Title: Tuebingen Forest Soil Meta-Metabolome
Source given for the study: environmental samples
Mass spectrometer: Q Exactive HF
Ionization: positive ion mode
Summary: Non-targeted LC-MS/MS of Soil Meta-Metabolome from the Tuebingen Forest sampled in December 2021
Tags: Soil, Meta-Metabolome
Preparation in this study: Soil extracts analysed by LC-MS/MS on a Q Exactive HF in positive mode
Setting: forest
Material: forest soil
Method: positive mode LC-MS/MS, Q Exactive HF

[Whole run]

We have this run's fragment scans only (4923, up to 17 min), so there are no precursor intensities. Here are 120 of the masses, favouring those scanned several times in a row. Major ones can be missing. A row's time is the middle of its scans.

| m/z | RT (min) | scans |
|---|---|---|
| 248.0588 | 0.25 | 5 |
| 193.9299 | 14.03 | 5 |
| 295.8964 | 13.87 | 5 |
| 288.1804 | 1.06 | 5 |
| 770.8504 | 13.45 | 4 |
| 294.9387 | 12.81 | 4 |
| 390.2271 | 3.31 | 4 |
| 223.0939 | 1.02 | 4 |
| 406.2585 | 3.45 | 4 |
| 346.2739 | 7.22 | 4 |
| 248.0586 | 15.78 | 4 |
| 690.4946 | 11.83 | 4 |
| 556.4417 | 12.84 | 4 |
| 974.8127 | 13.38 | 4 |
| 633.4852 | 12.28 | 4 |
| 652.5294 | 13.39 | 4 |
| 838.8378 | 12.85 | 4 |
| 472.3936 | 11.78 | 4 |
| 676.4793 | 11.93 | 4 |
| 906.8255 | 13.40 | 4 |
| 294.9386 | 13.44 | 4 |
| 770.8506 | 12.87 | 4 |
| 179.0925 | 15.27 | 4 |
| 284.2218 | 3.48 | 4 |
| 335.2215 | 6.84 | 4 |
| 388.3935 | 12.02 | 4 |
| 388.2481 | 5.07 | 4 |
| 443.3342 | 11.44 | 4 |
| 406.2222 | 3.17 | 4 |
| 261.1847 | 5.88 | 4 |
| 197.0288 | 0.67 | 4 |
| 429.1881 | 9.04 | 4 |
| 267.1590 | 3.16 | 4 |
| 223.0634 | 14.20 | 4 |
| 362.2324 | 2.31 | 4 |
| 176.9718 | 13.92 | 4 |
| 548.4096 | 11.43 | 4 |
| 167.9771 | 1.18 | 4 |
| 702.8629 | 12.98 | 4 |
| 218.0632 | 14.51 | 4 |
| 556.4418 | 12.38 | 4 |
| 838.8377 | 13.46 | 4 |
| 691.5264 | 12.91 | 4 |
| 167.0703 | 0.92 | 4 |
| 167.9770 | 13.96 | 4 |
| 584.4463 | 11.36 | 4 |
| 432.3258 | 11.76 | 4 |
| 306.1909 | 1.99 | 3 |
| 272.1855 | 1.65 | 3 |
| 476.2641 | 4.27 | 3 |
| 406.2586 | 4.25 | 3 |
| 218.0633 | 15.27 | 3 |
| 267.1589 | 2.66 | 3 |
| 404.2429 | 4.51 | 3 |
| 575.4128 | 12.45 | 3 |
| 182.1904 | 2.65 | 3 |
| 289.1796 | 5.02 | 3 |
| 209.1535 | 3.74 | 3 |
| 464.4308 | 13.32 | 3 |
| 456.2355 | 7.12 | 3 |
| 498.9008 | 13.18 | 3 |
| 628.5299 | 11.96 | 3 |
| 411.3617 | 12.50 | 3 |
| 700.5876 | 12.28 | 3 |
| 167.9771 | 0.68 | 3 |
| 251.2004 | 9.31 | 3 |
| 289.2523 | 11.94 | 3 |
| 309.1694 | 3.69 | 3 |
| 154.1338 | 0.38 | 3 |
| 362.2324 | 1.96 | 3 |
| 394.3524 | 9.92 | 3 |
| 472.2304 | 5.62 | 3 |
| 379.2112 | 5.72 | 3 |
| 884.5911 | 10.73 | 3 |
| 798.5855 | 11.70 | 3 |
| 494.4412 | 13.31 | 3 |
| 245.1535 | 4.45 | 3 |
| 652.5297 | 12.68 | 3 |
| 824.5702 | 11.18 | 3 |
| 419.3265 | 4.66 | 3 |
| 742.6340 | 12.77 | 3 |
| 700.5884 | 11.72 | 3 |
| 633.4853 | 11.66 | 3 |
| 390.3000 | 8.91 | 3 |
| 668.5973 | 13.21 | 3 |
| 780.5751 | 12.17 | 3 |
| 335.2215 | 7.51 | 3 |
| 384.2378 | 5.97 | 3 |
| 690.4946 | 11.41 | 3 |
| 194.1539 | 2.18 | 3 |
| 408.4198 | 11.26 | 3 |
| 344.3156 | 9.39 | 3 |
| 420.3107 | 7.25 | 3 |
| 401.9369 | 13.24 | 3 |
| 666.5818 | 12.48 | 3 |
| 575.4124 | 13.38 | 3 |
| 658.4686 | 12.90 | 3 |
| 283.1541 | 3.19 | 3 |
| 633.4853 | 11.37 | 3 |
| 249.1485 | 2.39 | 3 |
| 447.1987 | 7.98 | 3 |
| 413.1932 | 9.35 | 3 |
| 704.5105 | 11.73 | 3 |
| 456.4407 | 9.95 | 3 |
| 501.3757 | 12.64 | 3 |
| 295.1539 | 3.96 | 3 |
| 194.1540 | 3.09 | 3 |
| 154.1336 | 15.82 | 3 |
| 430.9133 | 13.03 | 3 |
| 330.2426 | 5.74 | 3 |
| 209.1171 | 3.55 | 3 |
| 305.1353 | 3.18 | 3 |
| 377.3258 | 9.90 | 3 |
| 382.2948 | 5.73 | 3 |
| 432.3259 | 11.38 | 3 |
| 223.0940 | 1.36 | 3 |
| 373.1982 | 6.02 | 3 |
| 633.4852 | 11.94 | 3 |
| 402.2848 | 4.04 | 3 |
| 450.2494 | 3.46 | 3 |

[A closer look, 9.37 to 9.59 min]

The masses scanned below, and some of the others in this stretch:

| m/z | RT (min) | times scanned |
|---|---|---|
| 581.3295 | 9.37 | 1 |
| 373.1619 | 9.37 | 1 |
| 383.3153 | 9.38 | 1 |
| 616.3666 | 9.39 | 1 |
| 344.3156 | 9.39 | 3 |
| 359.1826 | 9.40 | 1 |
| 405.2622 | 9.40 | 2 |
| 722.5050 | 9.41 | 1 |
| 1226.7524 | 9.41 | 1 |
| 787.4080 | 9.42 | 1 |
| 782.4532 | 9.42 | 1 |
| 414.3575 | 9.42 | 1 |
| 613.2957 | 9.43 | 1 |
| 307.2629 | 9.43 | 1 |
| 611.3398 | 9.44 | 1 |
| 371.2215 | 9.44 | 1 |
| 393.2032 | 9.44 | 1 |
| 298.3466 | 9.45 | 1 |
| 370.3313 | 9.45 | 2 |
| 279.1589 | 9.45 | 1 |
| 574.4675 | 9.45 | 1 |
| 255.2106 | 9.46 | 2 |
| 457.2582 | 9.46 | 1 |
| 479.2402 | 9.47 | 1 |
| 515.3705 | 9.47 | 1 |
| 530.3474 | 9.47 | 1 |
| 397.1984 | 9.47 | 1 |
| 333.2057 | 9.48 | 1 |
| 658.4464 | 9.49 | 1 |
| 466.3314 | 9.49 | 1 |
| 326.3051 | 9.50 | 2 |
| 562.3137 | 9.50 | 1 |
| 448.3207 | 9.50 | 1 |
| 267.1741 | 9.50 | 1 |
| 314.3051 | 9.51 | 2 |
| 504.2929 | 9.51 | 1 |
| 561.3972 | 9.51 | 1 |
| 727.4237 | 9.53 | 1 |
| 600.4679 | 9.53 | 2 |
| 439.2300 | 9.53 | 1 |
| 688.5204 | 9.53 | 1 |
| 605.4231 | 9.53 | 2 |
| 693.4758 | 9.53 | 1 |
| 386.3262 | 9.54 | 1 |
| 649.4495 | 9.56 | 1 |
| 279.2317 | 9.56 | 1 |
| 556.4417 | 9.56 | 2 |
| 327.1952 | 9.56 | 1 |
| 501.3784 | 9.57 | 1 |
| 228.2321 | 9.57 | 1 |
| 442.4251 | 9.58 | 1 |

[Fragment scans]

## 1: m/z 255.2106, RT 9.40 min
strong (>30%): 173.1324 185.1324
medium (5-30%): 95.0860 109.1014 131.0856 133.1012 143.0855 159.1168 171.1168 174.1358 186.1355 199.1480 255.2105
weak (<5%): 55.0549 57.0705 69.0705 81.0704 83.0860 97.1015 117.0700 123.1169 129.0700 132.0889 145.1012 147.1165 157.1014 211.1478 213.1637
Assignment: The ion is C19H27+.
Ranked candidates: 18-Norabieta-8,11,13-trien-4-ol, CC(C)c1ccc2c(c1)CCC1C(C)(O)CCCC21C as [M+H-H2O]+ 0.38; C=C1CCCC2(C)c3ccc(C(C)C)cc3CCC12 as [M+H]+ 0.17; CC1=CCC2(C)c3ccc(C(C)C)cc3CCC2C1 as [M+H]+ 0.04; not listed 0.41
Peak assignments: 83.0860 C6H11+; 95.0860 C7H11+; 109.1014 C8H13+; 117.0700 C9H9+; 143.0855 C11H11+; 185.1324 C14H17+ (C5H10 lost); 199.1480 C15H19+ (C4H8 lost); 255.2105 C19H27+ (precursor)

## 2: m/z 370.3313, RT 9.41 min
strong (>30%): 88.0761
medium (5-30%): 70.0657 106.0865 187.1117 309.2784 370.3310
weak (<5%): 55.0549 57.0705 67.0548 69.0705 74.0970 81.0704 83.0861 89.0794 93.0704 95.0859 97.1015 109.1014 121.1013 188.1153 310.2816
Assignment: Probably FA 18:1 amide of diethanolamine, C22H43NO3, as [M+H]+.
Peak assignments: 69.0705 C5H9+; 70.0657 C4H8N+; 88.0761 C4H10NO+; 106.0865 C4H12NO2+; 309.2784 C20H37O2+ (C2H7NO lost); 370.3310 C22H44NO3+ (precursor)

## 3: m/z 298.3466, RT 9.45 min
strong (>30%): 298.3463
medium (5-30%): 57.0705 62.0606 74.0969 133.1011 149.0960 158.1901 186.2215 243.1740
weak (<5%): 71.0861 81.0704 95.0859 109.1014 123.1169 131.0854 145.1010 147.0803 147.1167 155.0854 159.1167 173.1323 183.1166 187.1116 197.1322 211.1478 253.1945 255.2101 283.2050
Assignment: The ion is C20H44N+.

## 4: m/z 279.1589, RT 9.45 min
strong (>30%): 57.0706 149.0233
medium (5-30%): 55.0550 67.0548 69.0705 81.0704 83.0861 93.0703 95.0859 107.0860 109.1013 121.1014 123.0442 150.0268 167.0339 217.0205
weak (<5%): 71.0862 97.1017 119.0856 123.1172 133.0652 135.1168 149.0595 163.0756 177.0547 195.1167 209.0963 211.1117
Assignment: C16H23O4+; most likely C16H22O4 as [M+H]+. No structure assigned.
Ranked candidates for C16H22O4 [M+H]+: bis(2-methylpropyl) benzene-1,4-dicarboxylate, CC(C)COC(=O)c1ccc(C(=O)OCC(C)C)cc1 0.04; Dibutyl phthalate, CCCCOC(=O)c1ccccc1C(=O)OCCCC 0.03; Dibutyl terephthalate, CCCCOC(=O)c1ccc(C(=O)OCCCC)cc1 0.03; not listed 0.90
Peak assignments: 55.0550 C4H7+; 57.0706 C4H9+; 67.0548 C5H7+; 69.0705 C5H9+; 81.0704 C6H9+; 83.0861 C6H11+; 93.0703 C7H9+; 95.0859 C7H11+; 97.1017 C7H13+; 107.0860 C8H11+; 109.1013 C8H13+; 123.0442 C7H7O2+; 149.0233 C8H5O3+; 149.0595 C9H9O2+; 163.0756 C10H11O2+; 167.0339 C8H7O4+; 177.0547 C10H9O3+

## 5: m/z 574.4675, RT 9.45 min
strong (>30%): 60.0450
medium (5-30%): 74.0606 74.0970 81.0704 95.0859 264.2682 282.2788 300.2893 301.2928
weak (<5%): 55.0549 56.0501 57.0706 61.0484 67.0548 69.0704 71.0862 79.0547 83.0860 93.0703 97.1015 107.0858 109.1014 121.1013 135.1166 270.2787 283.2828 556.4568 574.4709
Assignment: Tentatively the lipid Cer 32:1;O6 (C32H63NO7, [M+H]+).
Peak assignments: 56.0501 C3H6N+; 57.0706 C4H9+; 60.0450 C2H6NO+; 69.0704 C5H9+; 74.0606 C3H8NO+; 74.0970 C4H12N+; 81.0704 C6H9+; 83.0860 C6H11+; 95.0859 C7H11+; 109.1014 C8H13+; 264.2682 C18H34N+; 282.2788 C18H36NO+; 300.2893 C18H38NO2+; 574.4709 C32H64NO7+ (precursor)

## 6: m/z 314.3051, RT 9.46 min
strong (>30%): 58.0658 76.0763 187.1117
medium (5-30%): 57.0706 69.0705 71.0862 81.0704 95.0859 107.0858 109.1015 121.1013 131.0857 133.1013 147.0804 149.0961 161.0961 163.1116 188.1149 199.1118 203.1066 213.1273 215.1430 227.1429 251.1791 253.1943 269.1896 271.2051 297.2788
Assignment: C19H40NO2+; most likely C19H39NO2 as [M+H]+. No structure assigned.
Peak assignments: 57.0706 C4H9+; 58.0658 C3H8N+; 69.0705 C5H9+; 71.0862 C5H11+; 76.0763 C3H10NO+; 81.0704 C6H9+; 95.0859 C7H11+; 107.0858 C8H11+; 109.1015 C8H13+; 297.2788 C19H37O2+ (NH3 lost)

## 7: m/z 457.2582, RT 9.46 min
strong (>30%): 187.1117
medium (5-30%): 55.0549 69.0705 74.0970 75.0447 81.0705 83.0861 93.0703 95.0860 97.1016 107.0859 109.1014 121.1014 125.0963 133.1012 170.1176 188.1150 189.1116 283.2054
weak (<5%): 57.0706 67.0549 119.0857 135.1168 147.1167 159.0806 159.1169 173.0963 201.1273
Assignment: Tentative composition C27H37O6+.
Ranked candidates for C27H36O6 [M+H]+: C=C(C=O)C1CC(=O)C=C2C(OC(=O)C=CC=CC(C)CC(C)CC)CCC(C(=O)O)C21C 0.13; not listed 0.87
Peak assignments: 55.0549 C4H7+; 67.0549 C5H7+; 69.0705 C5H9+; 75.0447 C3H7O2+; 81.0705 C6H9+; 83.0861 C6H11+; 93.0703 C7H9+; 95.0860 C7H11+; 97.1016 C7H13+; 107.0859 C8H11+; 109.1014 C8H13+; 119.0857 C9H11+; 125.0963 C8H13O+; 159.0806 C11H11O+; 187.1117 C13H15O+; 189.1116 C9H17O4+; 283.2054 C20H27O+

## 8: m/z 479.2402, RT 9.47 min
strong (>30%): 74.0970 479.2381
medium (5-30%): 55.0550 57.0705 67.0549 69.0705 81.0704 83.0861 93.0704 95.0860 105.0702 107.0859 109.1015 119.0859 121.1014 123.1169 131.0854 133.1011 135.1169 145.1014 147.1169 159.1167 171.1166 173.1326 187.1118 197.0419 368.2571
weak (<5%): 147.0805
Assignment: Low-mass fragments fit 119.0859 C9H11+, 109.1015 C8H13+, 107.0859 C8H11+, 105.0702 C8H9+, 95.0860 C7H11+, 93.0704 C7H9+, 83.0861 C6H11+, 81.0704 C6H9+, 74.0970 C4H12N+.

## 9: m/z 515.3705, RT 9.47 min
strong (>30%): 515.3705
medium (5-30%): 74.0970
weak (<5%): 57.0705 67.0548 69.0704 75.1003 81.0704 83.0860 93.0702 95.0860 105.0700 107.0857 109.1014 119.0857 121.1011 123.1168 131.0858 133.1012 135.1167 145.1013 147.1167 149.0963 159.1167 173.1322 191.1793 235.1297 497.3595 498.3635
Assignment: Low-mass fragments fit 149.0963 C10H13O+, 119.0857 C9H11+, 109.1014 C8H13+, 107.0857 C8H11+, 105.0700 C8H9+, 95.0860 C7H11+, 93.0702 C7H9+, 83.0860 C6H11+, 81.0704 C6H9+, 74.0970 C4H12N+, 69.0704 C5H9+.

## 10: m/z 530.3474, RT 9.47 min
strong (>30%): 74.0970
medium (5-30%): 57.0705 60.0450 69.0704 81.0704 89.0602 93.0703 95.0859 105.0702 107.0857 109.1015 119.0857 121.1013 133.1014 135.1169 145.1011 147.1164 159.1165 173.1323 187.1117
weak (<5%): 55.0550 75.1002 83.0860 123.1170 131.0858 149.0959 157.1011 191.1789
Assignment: Tentative composition C31H48NO6+.
Peak assignments: 55.0550 C4H7+; 57.0705 C4H9+; 60.0450 C2H6NO+; 69.0704 C5H9+; 74.0970 C4H12N+; 81.0704 C6H9+; 83.0860 C6H11+; 93.0703 C7H9+; 95.0859 C7H11+; 105.0702 C8H9+; 107.0857 C8H11+; 109.1015 C8H13+; 119.0857 C9H11+; 149.0959 C10H13O+; 187.1117 C13H15O+; 191.1789 C14H23+

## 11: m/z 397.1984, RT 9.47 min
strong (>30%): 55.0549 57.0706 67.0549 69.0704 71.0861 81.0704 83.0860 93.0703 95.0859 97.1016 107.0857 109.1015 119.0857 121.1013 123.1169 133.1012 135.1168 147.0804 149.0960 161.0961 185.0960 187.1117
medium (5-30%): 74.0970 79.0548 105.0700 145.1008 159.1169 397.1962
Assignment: C22H30NaO5+; most likely C22H30O5 as [M+Na]+. No structure assigned.
Peak assignments: 55.0549 C4H7+; 57.0706 C4H9+; 67.0549 C5H7+; 69.0704 C5H9+; 71.0861 C5H11+; 79.0548 C6H7+; 81.0704 C6H9+; 83.0860 C6H11+; 93.0703 C7H9+; 95.0859 C7H11+; 97.1016 C7H13+; 105.0700 C8H9+; 107.0857 C8H11+; 109.1015 C8H13+; 119.0857 C9H11+; 149.0960 C10H13O+; 161.0961 C11H13O+; 185.0960 C13H13O+; 187.1117 C13H15O+; 397.1962 C22H30NaO5+ (precursor)

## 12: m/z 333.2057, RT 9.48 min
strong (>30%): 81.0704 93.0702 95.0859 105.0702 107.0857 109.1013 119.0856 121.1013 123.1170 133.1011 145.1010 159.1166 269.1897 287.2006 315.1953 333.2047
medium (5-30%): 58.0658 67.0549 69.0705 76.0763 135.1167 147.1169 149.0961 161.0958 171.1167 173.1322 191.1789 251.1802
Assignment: The ion is C20H29O4+.
Peak assignments: 67.0549 C5H7+; 69.0705 C5H9+; 81.0704 C6H9+; 93.0702 C7H9+; 95.0859 C7H11+; 105.0702 C8H9+; 107.0857 C8H11+; 109.1013 C8H13+; 119.0856 C9H11+; 149.0961 C10H13O+; 161.0958 C11H13O+; 191.1789 C14H23+; 251.1802 C19H23+; 269.1897 C19H25O+ (CH2O2 + H2O lost); 287.2006 C19H27O2+ (CH2O2 lost); 315.1953 C20H27O3+ (H2O lost); 333.2047 C20H29O4+ (precursor)

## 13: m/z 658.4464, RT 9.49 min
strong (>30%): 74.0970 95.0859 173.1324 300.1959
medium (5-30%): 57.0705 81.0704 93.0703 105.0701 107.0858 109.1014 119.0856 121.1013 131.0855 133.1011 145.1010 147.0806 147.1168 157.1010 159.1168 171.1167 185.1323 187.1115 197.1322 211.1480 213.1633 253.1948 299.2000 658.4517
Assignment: Tentative formulas, best first: C42H60NO5+ 0.66. Assuming C42H60NO5+: peaks explained: 300.1959 C19H26NO2+, 299.2000 C20H27O2+, 253.1948 C19H25+, 213.1633 C16H21+, 211.1480 C16H19+, 197.1322 C15H17+, 187.1115 C13H15O+, 185.1323 C14H17+, 119.0856 C9H11+, 109.1014 C8H13+, 107.0858 C8H11+, 105.0701 C8H9+, 95.0859 C7H11+, 93.0703 C7H9+, 81.0704 C6H9+, 74.0970 C4H12N+, 57.0705 C4H9+.

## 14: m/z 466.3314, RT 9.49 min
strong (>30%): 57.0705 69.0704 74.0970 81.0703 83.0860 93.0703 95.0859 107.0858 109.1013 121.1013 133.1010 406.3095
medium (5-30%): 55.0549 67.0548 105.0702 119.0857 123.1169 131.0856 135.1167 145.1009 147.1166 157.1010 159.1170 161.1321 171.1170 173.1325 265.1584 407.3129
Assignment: The ion is C30H44NO3+. This ion alone may not settle the call.
Peak assignments: 55.0549 C4H7+; 57.0705 C4H9+; 67.0548 C5H7+; 69.0704 C5H9+; 74.0970 C4H12N+; 81.0703 C6H9+; 83.0860 C6H11+; 93.0703 C7H9+; 95.0859 C7H11+; 105.0702 C8H9+; 107.0858 C8H11+; 109.1013 C8H13+; 119.0857 C9H11+; 161.1321 C12H17+; 265.1584 C19H21O+

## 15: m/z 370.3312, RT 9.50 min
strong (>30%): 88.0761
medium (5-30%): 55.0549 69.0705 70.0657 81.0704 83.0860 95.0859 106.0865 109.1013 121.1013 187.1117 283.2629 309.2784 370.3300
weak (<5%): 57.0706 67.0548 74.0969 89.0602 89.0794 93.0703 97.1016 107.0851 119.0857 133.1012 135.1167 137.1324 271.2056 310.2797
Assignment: Probably FA 18:1 amide of diethanolamine, C22H43NO3, as [M+H]+.
Peak assignments: 55.0549 C4H7+; 67.0548 C5H7+; 69.0705 C5H9+; 70.0657 C4H8N+; 81.0704 C6H9+; 83.0860 C6H11+; 88.0761 C4H10NO+; 93.0703 C7H9+; 95.0859 C7H11+; 106.0865 C4H12NO2+; 109.1013 C8H13+; 283.2629 C18H35O2+ (C4H9NO lost); 309.2784 C20H37O2+ (C2H7NO lost); 370.3300 C22H44NO3+ (precursor)

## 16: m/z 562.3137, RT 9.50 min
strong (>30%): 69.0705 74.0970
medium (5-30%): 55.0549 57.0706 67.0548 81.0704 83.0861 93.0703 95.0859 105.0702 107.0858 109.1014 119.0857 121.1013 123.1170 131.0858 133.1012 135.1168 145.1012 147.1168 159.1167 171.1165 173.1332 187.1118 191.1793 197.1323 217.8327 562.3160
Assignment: Low-mass fragments fit 119.0857 C9H11+, 109.1014 C8H13+, 107.0858 C8H11+, 105.0702 C8H9+, 95.0859 C7H11+, 93.0703 C7H9+, 83.0861 C6H11+, 81.0704 C6H9+, 74.0970 C4H12N+, 67.0548 C5H7+.

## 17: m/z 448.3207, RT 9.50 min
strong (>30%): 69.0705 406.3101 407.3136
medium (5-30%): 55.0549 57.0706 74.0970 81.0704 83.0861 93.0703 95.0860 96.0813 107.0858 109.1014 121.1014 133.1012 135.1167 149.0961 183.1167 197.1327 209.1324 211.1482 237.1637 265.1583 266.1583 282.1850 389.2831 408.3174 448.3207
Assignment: Losses from the precursor: C2H2O to 406.3101. Low-mass fragments fit 149.0961 C10H13O+, 109.1014 C8H13+, 107.0858 C8H11+, 96.0813 C6H10N+, 95.0860 C7H11+, 93.0703 C7H9+, 83.0861 C6H11+, 81.0704 C6H9+, 74.0970 C4H12N+.

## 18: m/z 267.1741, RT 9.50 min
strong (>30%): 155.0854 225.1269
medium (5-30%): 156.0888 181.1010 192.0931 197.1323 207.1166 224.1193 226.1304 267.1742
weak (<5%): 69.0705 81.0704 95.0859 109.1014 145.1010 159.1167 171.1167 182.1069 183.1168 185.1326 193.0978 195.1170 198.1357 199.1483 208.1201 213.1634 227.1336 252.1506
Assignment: The ion is C19H23O+.
Peak assignments: 155.0854 C12H11+; 181.1010 C14H13+ (C5H10O lost); 183.1168 C14H15+ (C5H8O lost); 197.1323 C15H17+ (C4H6O lost); 207.1166 C16H15+ (C3H8O lost); 224.1193 C16H16O+•; 225.1269 C16H17O+ (C3H6 lost); 267.1742 C19H23O+ (precursor)

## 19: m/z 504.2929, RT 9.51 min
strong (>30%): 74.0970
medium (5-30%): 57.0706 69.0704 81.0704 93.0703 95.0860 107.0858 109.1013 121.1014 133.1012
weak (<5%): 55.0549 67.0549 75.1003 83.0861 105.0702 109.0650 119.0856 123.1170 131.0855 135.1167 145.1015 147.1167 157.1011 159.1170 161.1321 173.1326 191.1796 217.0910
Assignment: Tentative formulas, best first: C26H43NNaO7+ 0.22. Low-mass fragments fit 109.1013 C8H13+, 107.0858 C8H11+, 95.0860 C7H11+, 93.0703 C7H9+, 81.0704 C6H9+, 74.0970 C4H12N+, 69.0704 C5H9+.

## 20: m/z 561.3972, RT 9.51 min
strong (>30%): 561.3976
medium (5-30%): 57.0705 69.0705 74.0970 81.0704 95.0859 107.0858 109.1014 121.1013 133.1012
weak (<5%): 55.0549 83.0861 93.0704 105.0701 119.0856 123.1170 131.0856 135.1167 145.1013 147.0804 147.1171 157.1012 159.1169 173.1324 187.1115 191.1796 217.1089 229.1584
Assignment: Tentative composition C28H58NaO9+. This ion alone may not settle the call.
Peak assignments: 55.0549 C4H7+; 57.0705 C4H9+; 69.0705 C5H9+; 81.0704 C6H9+; 83.0861 C6H11+; 93.0704 C7H9+; 95.0859 C7H11+; 105.0701 C8H9+; 107.0858 C8H11+; 109.1014 C8H13+; 119.0856 C9H11+; 187.1115 C13H15O+; 191.1796 C14H23+; 229.1584 C16H21O+; 561.3976 C28H58NaO9+ (precursor)

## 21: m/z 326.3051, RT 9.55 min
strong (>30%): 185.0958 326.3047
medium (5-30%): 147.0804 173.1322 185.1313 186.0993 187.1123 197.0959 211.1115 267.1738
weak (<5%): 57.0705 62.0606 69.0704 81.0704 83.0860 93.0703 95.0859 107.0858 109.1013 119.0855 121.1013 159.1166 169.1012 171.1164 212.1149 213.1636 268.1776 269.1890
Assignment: Tentative composition C20H40NO2+. Much of the strong signal is not assigned to this ion.

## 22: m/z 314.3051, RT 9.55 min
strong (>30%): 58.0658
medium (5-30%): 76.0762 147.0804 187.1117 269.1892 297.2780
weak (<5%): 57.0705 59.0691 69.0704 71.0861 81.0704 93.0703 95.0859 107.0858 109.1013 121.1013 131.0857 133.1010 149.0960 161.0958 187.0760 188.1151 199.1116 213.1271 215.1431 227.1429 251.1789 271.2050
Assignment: C19H40NO2+; most likely C19H39NO2 as [M+H]+. No structure assigned. Class: Fatty Acyls.
Peak assignments: 57.0705 C4H9+; 58.0658 C3H8N+; 76.0762 C3H10NO+; 95.0859 C7H11+

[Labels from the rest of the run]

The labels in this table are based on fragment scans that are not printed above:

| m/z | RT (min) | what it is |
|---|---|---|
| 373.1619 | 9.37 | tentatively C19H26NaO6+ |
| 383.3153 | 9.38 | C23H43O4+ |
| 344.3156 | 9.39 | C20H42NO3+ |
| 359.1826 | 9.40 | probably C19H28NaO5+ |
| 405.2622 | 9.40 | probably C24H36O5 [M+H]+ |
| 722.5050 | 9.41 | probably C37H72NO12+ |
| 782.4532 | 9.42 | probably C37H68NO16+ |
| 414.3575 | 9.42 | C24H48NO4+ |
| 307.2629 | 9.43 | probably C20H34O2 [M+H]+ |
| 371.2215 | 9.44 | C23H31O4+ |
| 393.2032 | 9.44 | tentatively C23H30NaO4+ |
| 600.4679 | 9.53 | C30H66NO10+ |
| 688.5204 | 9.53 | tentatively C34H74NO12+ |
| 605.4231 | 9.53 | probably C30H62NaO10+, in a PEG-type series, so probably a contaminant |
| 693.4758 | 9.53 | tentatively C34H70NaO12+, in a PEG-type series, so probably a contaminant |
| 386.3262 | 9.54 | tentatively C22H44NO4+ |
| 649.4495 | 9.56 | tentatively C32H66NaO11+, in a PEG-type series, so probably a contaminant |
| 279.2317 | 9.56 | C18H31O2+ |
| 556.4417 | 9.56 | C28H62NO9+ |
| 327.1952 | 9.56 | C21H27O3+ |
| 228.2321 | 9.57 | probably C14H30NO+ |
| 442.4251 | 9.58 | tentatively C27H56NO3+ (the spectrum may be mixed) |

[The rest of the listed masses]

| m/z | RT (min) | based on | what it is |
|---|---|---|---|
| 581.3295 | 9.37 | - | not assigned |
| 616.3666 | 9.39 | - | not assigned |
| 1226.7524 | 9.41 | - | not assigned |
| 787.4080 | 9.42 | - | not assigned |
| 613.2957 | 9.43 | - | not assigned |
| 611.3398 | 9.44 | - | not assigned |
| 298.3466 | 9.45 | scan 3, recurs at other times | probably C20H44N+ (perhaps background, or a peak's tail) |
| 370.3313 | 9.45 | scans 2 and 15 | likely FA 18:1 amide of diethanolamine, C22H43NO3 [M+H]+, usually a lab contaminant |
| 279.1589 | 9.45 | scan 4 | probably C16H22O4 [M+H]+ |
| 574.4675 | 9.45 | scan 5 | tentatively Cer 32:1;O6, C32H63NO7 [M+H]+ |
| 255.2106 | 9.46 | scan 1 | C19H27+ |
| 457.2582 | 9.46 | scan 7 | tentatively C27H37O6+ |
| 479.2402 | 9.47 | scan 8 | not assigned |
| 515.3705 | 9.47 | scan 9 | not assigned |
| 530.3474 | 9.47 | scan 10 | tentatively C31H48NO6+ |
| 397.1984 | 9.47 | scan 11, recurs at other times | probably C22H30O5 [M+Na]+ (perhaps background, or a peak's tail) |
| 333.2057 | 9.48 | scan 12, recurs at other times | C20H29O4+ (perhaps background, or a peak's tail) |
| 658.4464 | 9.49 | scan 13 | not assigned |
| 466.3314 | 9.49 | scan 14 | probably C30H44NO3+ |
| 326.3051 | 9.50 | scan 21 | tentatively C20H40NO2+ (the spectrum may be mixed) |
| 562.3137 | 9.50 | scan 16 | not assigned |
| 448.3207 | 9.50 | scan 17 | not assigned |
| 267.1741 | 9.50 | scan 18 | C19H23O+ |
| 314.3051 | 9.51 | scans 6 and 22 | probably C19H39NO2 [M+H]+ |
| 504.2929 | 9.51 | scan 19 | not assigned |
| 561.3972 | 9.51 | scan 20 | tentatively C28H58NaO9+, in a PEG-type series, so probably a contaminant |
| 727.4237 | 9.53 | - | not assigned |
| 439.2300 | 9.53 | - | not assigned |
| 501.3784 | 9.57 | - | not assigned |